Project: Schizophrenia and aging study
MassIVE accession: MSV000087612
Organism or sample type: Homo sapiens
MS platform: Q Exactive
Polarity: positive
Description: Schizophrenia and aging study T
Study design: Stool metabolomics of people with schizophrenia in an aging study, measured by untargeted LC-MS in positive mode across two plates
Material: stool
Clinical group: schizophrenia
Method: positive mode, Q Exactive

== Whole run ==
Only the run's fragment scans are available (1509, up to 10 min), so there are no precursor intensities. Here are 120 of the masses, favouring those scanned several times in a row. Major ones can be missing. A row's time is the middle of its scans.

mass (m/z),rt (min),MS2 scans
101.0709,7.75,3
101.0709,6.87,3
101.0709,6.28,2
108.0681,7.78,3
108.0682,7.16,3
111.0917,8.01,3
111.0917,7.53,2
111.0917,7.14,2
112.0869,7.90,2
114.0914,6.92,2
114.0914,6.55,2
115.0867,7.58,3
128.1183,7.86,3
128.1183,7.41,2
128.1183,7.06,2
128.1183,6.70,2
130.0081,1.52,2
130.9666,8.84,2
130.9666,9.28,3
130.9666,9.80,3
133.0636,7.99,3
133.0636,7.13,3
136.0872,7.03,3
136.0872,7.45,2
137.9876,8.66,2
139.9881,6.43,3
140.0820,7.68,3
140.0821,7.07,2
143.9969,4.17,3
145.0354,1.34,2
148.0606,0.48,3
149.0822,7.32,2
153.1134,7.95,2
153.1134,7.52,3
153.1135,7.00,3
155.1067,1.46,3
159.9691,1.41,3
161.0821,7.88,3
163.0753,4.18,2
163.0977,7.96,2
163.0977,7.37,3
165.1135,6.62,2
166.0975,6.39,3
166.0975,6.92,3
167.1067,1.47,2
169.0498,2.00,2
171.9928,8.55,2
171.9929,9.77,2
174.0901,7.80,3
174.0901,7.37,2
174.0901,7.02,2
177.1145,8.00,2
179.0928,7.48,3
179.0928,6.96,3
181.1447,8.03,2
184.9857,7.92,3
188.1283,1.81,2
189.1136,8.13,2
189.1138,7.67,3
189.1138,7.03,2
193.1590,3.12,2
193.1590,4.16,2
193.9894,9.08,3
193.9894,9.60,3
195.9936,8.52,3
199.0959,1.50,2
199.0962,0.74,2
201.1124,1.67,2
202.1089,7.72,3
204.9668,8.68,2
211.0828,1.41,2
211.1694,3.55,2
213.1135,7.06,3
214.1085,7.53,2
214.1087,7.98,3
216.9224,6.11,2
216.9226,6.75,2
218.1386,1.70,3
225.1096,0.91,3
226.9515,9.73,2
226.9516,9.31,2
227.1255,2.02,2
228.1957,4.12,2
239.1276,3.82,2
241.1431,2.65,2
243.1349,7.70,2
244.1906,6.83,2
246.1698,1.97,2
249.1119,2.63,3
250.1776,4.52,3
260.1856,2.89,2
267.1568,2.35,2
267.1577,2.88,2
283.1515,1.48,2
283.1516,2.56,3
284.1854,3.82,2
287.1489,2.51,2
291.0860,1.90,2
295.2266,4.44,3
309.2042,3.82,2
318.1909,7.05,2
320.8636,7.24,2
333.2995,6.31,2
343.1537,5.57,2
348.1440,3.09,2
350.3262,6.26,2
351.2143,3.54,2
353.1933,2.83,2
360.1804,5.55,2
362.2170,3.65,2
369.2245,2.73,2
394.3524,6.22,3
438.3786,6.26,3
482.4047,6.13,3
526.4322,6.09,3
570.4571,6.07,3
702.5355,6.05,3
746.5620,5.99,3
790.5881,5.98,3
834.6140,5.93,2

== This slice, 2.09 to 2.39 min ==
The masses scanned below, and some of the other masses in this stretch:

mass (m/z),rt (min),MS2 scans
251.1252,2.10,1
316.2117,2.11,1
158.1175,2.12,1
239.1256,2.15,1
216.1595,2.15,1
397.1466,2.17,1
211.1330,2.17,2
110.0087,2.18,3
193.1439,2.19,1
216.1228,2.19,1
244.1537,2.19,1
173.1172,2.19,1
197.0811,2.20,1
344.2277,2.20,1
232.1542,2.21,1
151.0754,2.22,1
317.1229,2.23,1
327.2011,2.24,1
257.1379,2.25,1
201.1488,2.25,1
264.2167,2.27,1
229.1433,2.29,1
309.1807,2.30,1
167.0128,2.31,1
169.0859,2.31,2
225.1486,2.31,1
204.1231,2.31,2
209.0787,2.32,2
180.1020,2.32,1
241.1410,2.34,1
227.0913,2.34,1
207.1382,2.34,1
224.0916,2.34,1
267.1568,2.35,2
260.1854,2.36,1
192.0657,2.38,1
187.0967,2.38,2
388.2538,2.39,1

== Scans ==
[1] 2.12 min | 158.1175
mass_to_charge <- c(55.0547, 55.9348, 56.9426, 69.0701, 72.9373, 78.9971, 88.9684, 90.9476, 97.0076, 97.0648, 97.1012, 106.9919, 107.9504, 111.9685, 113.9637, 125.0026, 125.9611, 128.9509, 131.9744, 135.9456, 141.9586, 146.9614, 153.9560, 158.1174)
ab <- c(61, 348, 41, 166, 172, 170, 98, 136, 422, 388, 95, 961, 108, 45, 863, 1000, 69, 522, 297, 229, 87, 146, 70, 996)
Ion formula C8H16NO2+; adduct and structure open. Some main peaks are unassigned, so the spectrum may be mixed.

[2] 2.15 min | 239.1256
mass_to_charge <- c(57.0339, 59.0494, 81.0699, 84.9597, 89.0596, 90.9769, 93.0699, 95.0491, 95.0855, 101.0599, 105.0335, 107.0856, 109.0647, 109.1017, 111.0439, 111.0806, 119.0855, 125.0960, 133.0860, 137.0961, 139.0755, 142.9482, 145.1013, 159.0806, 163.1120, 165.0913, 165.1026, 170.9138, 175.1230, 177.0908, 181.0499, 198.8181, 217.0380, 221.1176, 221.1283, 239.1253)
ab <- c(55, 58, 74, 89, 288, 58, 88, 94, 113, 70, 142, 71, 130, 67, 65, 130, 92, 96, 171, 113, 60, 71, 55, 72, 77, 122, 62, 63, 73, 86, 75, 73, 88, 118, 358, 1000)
Low-mass fragments fit 165.1026 C9H13N2O+, 165.0913 C10H13O2+, 133.0860 C6H13O3+, 125.0960 C8H13O+, 111.0806 C7H11O+, 109.1017 C8H13+, 101.0599 C5H9O2+, 95.0855 C7H11+, 89.0596 C4H9O2+, 81.0699 C6H9+, 59.0494 C3H7O+, 57.0339 C3H5O+. Formula: undetermined. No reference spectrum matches.

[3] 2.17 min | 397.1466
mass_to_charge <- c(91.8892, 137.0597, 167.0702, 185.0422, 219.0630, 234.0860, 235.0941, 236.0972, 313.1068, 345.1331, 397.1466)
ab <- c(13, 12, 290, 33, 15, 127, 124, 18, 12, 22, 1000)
Tentatively Dihydrosyringin, COc1cc(CCCO)cc(OC)c1OC1OC(CO)C(O)C(O)C1O or a related isomer (C17H26O9, [M+Na]+).
Candidates for C17H26O9 [M+Na]+, with the chance of each:
  41% Dihydrosyringin, COc1cc(CCCO)cc(OC)c1OC1OC(CO)C(O)C(O)C1O
  59% none of these
Peaks:
  137.0597 = C8H9O2+
  167.0702 = C9H11O3+
  185.0422 = C6H10NaO5+
  219.0630 = C10H12NaO4+
  234.0860 = C11H15NaO4+•
  235.0941 = C11H16NaO4+
  397.1466 = C17H26NaO9+ precursor

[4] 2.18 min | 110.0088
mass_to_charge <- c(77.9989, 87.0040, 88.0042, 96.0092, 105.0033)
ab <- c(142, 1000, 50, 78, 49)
Reads as magnesium adduct ion (MgC3H4NO2+).

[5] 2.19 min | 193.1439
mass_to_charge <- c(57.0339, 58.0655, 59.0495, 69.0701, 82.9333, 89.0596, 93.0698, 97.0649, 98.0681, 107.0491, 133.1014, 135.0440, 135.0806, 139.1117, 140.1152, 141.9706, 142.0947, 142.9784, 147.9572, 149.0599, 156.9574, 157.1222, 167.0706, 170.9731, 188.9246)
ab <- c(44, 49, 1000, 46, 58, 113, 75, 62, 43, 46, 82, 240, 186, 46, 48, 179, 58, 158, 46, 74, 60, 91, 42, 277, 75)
Tentative composition C9H21O4+.
Candidates for C9H20O4 [M+H]+, with the chance of each:
  16% 2-[2-(2-hydroxypropoxy)propoxy]propan-1-ol, CC(O)COC(C)COC(C)CO
  11% 3-[3-(3-hydroxypropoxy)propoxy]propan-1-ol, OCCCOCCCOCCCO
  73% none of these
Peaks:
  57.0339 = C3H5O+
  59.0495 = C3H7O+
  69.0701 = C5H9+
  89.0596 = C4H9O2+
  93.0698 = C7H9+
  97.0649 = C6H9O+
  139.1117 = C9H15O+ loss of 3 H2O
  157.1222 = C9H17O2+ loss of 2 H2O

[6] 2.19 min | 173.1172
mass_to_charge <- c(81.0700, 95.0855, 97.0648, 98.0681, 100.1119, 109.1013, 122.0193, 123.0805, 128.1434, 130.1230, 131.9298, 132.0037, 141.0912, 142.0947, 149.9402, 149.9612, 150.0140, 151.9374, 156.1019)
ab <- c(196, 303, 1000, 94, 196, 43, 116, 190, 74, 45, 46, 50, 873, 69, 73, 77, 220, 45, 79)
Ion C9H17O3+, likely [M+H]+ of C9H16O3; structure open.
Peaks:
  81.0700 = C6H9+ loss of C3H8O3
  95.0855 = C7H11+ loss of C2H6O3
  97.0648 = C6H9O+ loss of C3H8O2
  109.1013 = C8H13+ loss of CH2O2 + H2O
  123.0805 = C8H11O+
  141.0912 = C8H13O2+ loss of CH4O

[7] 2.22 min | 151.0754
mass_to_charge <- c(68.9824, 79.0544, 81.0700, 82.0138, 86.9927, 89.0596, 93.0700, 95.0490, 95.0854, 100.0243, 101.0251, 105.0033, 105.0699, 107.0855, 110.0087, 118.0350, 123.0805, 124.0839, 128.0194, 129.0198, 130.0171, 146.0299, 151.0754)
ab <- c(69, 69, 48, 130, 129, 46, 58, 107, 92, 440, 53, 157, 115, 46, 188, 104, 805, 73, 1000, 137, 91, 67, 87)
Ion formula C9H11O2+; adduct and structure open. Some main peaks are unassigned, so the spectrum may be mixed.

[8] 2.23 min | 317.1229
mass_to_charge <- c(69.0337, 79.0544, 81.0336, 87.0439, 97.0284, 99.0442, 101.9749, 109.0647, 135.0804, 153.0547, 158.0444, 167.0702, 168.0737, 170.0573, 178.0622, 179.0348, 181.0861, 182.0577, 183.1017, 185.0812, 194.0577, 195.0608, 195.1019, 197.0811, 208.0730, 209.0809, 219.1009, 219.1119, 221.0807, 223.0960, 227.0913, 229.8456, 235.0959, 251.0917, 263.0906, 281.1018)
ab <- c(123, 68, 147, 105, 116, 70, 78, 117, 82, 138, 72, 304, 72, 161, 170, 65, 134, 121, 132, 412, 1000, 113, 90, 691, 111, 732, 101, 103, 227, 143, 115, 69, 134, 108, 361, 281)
Ion C14H21O8+, likely [M+H]+ of C14H20O8; structure open.
Peaks:
  69.0337 = C4H5O+
  79.0544 = C6H7+
  81.0336 = C5H5O+
  87.0439 = C4H7O2+
  97.0284 = C5H5O2+
  99.0442 = C5H7O2+
  109.0647 = C7H9O+
  135.0804 = C9H11O+
  153.0547 = C8H9O3+
  167.0702 = C9H11O3+
  170.0573 = C8H10O4+•
  178.0622 = C10H10O3+•
  181.0861 = C10H13O3+
  182.0577 = C9H10O4+•
  183.1017 = C10H15O3+
  185.0812 = C9H13O4+
  194.0577 = C10H10O4+•
  195.1019 = C11H15O3+
  197.0811 = C10H13O4+
  208.0730 = C11H12O4+•
  209.0809 = C11H13O4+
  219.1009 = C13H15O3+
  221.0807 = C12H13O4+
  223.0960 = C12H15O4+ loss of C2H6O4
  227.0913 = C11H15O5+ loss of C3H6O3
  235.0959 = C13H15O4+
  251.0917 = C13H15O5+
  263.0906 = C14H15O5+ loss of 3 H2O
  281.1018 = C14H17O6+ loss of 2 H2O

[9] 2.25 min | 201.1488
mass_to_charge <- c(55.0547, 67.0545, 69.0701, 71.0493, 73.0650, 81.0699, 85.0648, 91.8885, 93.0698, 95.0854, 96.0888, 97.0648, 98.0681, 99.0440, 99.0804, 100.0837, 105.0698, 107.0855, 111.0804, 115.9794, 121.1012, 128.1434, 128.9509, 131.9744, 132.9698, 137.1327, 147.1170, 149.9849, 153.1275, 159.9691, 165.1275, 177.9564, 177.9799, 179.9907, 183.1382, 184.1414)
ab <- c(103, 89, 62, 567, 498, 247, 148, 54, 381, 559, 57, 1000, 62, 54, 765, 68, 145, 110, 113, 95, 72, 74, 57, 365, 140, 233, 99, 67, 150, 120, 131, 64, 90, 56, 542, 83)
Ion formula C11H21O3+; adduct and structure open.
Peaks:
  55.0547 = C4H7+
  67.0545 = C5H7+
  69.0701 = C5H9+
  71.0493 = C4H7O+
  73.0650 = C4H9O+
  81.0699 = C6H9+
  85.0648 = C5H9O+
  93.0698 = C7H9+
  95.0854 = C7H11+
  97.0648 = C6H9O+
  99.0440 = C5H7O2+
  99.0804 = C6H11O+
  105.0698 = C8H9+
  107.0855 = C8H11+
  111.0804 = C7H11O+ loss of C4H10O2
  121.1012 = C9H13+
  137.1327 = C10H17+ loss of CH2O2 + H2O
  147.1170 = C11H15+ loss of 3 H2O
  153.1275 = C10H17O+ loss of CH4O2
  165.1275 = C11H17O+ loss of 2 H2O
  183.1382 = C11H19O2+ loss of H2O

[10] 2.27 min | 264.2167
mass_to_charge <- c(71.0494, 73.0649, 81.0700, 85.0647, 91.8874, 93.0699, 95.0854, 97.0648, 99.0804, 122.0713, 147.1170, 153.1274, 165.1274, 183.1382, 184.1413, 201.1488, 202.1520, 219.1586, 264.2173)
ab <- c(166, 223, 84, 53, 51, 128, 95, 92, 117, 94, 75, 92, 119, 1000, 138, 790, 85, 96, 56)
Ion formula C13H30NO4+; adduct and structure open.
Peaks:
  71.0494 = C4H7O+
  73.0649 = C4H9O+
  81.0700 = C6H9+
  85.0647 = C5H9O+
  93.0699 = C7H9+
  95.0854 = C7H11+
  97.0648 = C6H9O+
  99.0804 = C6H11O+
  147.1170 = C11H15+
  153.1274 = C10H17O+
  165.1274 = C11H17O+
  183.1382 = C11H19O2+
  201.1488 = C11H21O3+
  219.1586 = C11H23O4+ loss of C2H7N
  264.2173 = C13H30NO4+ precursor

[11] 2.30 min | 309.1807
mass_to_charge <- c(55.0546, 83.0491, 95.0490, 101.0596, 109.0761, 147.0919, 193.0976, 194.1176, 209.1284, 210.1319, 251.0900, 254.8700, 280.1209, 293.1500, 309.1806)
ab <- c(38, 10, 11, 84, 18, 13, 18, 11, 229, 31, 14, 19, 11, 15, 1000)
Tentative composition C16H25N2O4+.
Peaks:
  55.0546 = C4H7+
  83.0491 = C5H7O+
  95.0490 = C6H7O+
  101.0596 = C5H9O2+
  109.0761 = C6H9N2+
  147.0919 = C9H11N2+
  193.0976 = C10H13N2O2+
  194.1176 = C11H16NO2+
  209.1284 = C11H17N2O2+
  293.1500 = C15H21N2O4+ loss of CH4
  309.1806 = C16H25N2O4+ precursor

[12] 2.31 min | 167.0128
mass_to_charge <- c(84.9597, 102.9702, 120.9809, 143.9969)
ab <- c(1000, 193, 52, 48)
Likely inorganic or metal-containing ion.

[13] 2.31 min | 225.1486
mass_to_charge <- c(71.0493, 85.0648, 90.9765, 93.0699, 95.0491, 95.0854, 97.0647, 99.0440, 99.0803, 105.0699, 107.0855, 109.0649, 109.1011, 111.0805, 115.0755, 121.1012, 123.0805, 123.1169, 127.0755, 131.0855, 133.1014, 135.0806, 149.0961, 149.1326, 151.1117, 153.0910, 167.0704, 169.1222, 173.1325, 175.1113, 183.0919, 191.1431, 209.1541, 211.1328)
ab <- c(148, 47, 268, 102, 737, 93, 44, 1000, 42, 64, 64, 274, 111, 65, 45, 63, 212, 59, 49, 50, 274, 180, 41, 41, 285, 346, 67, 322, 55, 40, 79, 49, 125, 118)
Ion C13H21O3+, likely [M+H]+ of C13H20O3; structure open.
Candidates for C13H20O3 [M+H]+, with the chance of each:
  16% Methyl jasmonate, CCC=CCC1C(=O)CCC1CC(=O)OC
  84% none of these
Peaks:
  71.0493 = C4H7O+
  85.0648 = C5H9O+
  93.0699 = C7H9+
  95.0491 = C6H7O+
  95.0854 = C7H11+
  97.0647 = C6H9O+
  99.0440 = C5H7O2+
  99.0803 = C6H11O+
  105.0699 = C8H9+
  107.0855 = C8H11+
  109.0649 = C7H9O+
  109.1011 = C8H13+
  111.0805 = C7H11O+
  115.0755 = C6H11O2+
  121.1012 = C9H13+
  123.0805 = C8H11O+
  123.1169 = C9H15+
  127.0755 = C7H11O2+ loss of C6H10O
  131.0855 = C10H11+
  133.1014 = C10H13+ loss of C3H8O3
  135.0806 = C9H11O+ loss of C4H10O2
  149.0961 = C10H13O+ loss of C3H8O2
  149.1326 = C11H17+ loss of C2H4O3
  151.1117 = C10H15O+ loss of C3H6O2
  153.0910 = C9H13O2+ loss of C4H8O
  167.0704 = C9H11O3+ loss of C4H10
  169.1222 = C10H17O2+ loss of C3H4O
  175.1113 = C12H15O+
  211.1328 = C12H19O3+ loss of CH2

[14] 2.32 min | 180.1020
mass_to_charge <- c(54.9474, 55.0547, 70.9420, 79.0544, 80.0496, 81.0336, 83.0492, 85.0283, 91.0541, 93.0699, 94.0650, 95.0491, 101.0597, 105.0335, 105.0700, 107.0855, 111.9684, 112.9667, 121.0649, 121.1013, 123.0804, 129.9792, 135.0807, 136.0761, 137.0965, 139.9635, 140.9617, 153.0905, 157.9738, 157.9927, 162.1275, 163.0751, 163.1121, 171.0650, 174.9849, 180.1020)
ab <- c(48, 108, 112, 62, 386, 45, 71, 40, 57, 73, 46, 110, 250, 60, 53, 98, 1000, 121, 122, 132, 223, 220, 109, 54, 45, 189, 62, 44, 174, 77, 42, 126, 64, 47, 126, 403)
Tentative composition C10H14NO2+.

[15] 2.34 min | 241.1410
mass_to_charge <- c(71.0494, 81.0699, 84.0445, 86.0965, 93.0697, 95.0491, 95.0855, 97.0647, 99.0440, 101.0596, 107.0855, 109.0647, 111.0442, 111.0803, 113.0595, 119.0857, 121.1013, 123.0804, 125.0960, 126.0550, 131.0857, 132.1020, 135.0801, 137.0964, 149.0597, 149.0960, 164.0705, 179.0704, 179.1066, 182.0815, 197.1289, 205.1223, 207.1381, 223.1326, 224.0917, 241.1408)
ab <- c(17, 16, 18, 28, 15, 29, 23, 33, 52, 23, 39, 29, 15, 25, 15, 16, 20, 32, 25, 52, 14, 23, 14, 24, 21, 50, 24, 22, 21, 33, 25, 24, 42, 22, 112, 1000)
Low-mass fragments fit 132.1020 C6H14NO2+, 101.0596 C5H9O2+, 86.0965 C5H12N+, 71.0494 C4H7O+. Formula: undetermined. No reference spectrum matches.

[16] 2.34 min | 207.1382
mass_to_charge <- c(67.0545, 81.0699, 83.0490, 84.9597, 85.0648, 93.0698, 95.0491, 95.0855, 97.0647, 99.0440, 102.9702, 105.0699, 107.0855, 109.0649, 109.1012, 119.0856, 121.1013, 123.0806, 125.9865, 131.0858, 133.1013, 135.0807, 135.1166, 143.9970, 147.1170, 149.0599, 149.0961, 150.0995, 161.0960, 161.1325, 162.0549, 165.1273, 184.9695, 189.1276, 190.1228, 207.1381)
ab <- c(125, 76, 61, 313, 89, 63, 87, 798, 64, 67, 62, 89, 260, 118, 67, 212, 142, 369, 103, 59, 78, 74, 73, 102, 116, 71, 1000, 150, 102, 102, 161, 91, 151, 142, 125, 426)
Ion C13H19O2+, likely [M+H]+ of C13H18O2; structure open.
Candidates for C13H18O2 [M+H]+, with the chance of each:
  7% 3,5,5-trimethyl-4-[(E)-3-oxobut-1-enyl]cyclohex-3-en-1-one, CC(=O)C=CC1=C(C)CC(=O)CC1(C)C
  3% 4-Oxo-b-ionone, CC(=O)C=CC1=C(C)C(=O)CCC1(C)C
  90% none of these
Peaks:
  67.0545 = C5H7+
  81.0699 = C6H9+
  83.0490 = C5H7O+
  85.0648 = C5H9O+
  93.0698 = C7H9+
  95.0491 = C6H7O+
  95.0855 = C7H11+
  97.0647 = C6H9O+
  99.0440 = C5H7O2+
  105.0699 = C8H9+
  107.0855 = C8H11+
  109.0649 = C7H9O+ loss of C6H10O
  109.1012 = C8H13+ loss of C5H6O2
  119.0856 = C9H11+ loss of C4H8O2
  121.1013 = C9H13+ loss of C4H6O2
  123.0806 = C8H11O+ loss of C5H8O
  131.0858 = C10H11+ loss of C3H8O2
  133.1013 = C10H13+ loss of C3H6O2
  135.0807 = C9H11O+ loss of C4H8O
  135.1166 = C10H15+ loss of C3H4O2
  147.1170 = C11H15+ loss of C2H4O2
  149.0599 = C9H9O2+ loss of C4H10
  149.0961 = C10H13O+ loss of C3H6O
  161.0960 = C11H13O+ loss of C2H6O
  161.1325 = C12H17+ loss of CH2O2
  165.1273 = C11H17O+ loss of C2H2O
  189.1276 = C13H17O+ loss of H2O
  207.1381 = C13H19O2+ precursor

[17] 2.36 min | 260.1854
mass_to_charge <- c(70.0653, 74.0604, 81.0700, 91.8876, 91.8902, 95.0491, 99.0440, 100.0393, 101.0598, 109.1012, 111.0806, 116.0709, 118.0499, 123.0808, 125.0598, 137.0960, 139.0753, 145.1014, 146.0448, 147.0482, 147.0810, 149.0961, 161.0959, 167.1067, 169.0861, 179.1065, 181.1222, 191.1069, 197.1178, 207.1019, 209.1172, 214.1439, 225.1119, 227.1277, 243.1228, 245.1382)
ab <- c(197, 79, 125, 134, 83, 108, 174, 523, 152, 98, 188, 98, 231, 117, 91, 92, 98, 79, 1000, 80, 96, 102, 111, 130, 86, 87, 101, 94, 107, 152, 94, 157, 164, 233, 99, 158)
Ion formula C13H26NO4+; adduct and structure open. This scan alone may not settle the call.
Peaks:
  81.0700 = C6H9+
  95.0491 = C6H7O+
  99.0440 = C5H7O2+
  101.0598 = C5H9O2+
  109.1012 = C8H13+
  111.0806 = C7H11O+
  123.0808 = C8H11O+
  125.0598 = C7H9O2+
  137.0960 = C9H13O+
  139.0753 = C8H11O2+
  145.1014 = C11H13+
  147.0810 = C10H11O+
  149.0961 = C10H13O+
  161.0959 = C11H13O+
  167.1067 = C10H15O2+
  179.1065 = C11H15O2+
  181.1222 = C11H17O2+
  197.1178 = C11H17O3+
  214.1439 = C11H20NO3+ loss of C2H6O

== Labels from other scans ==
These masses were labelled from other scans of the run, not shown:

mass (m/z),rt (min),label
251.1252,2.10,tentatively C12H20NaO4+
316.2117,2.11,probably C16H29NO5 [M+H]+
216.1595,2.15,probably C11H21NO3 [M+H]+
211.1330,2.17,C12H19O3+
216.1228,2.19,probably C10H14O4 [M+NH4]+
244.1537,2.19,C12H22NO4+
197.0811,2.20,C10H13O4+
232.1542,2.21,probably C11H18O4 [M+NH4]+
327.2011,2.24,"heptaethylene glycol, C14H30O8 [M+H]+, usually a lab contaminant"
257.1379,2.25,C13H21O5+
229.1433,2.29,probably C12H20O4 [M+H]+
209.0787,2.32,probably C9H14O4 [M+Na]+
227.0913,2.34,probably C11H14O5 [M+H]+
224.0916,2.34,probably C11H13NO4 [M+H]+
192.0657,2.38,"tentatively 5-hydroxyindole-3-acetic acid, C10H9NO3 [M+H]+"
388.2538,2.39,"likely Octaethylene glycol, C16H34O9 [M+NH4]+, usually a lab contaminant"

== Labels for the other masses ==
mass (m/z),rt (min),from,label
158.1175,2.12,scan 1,probably C8H16NO2+ (the spectrum may be mixed)
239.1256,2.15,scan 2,unlabelled
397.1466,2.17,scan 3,"tentatively Dihydrosyringin or an isomer, C17H26O9 [M+Na]+"
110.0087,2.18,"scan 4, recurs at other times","probably a magnesium adduct ion (perhaps background, or a peak's tail)"
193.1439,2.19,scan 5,tentatively C9H21O4+
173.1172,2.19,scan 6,probably C9H16O3 [M+H]+
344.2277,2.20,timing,"probably [M+NH4]+ of the molecule that gives 327.2011 (heptaethylene glycol), usually a lab contaminant"
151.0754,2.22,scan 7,probably C9H11O2+ (the spectrum may be mixed)
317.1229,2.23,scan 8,probably C14H20O8 [M+H]+
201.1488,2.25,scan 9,C11H21O3+
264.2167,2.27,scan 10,C13H30NO4+
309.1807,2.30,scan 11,tentatively C16H25N2O4+
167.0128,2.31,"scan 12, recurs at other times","probably an inorganic or metal-containing ion (perhaps background, or a peak's tail)"
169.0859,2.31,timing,probably [M+H-H2O]+ of the molecule that gives 209.0787 (C9H14O4)
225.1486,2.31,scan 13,probably C13H20O3 [M+H]+
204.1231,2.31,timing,probably [M+NH4]+ of the molecule that gives 209.0787 (C9H14O4)
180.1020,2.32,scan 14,tentatively C10H14NO2+
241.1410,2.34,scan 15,unlabelled
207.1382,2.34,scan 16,probably C13H18O2 [M+H]+
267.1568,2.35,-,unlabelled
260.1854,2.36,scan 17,probably C13H26NO4+
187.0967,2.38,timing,probably [M+H]+ of the molecule that gives 209.0787 (C9H14O4)

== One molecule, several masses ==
- At 2.24 min, 2 masses probably come from one molecule, heptaethylene glycol (C14H30O8), usually a lab contaminant: 327.2011 [M+H]+ and 344.2277 [M+NH4]+.
- At 2.32 min, 4 masses probably come from one molecule, C9H14O4: 209.0787 [M+Na]+, 187.0967 [M+H]+, 204.1231 [M+NH4]+ and 169.0859 [M+H-H2O]+.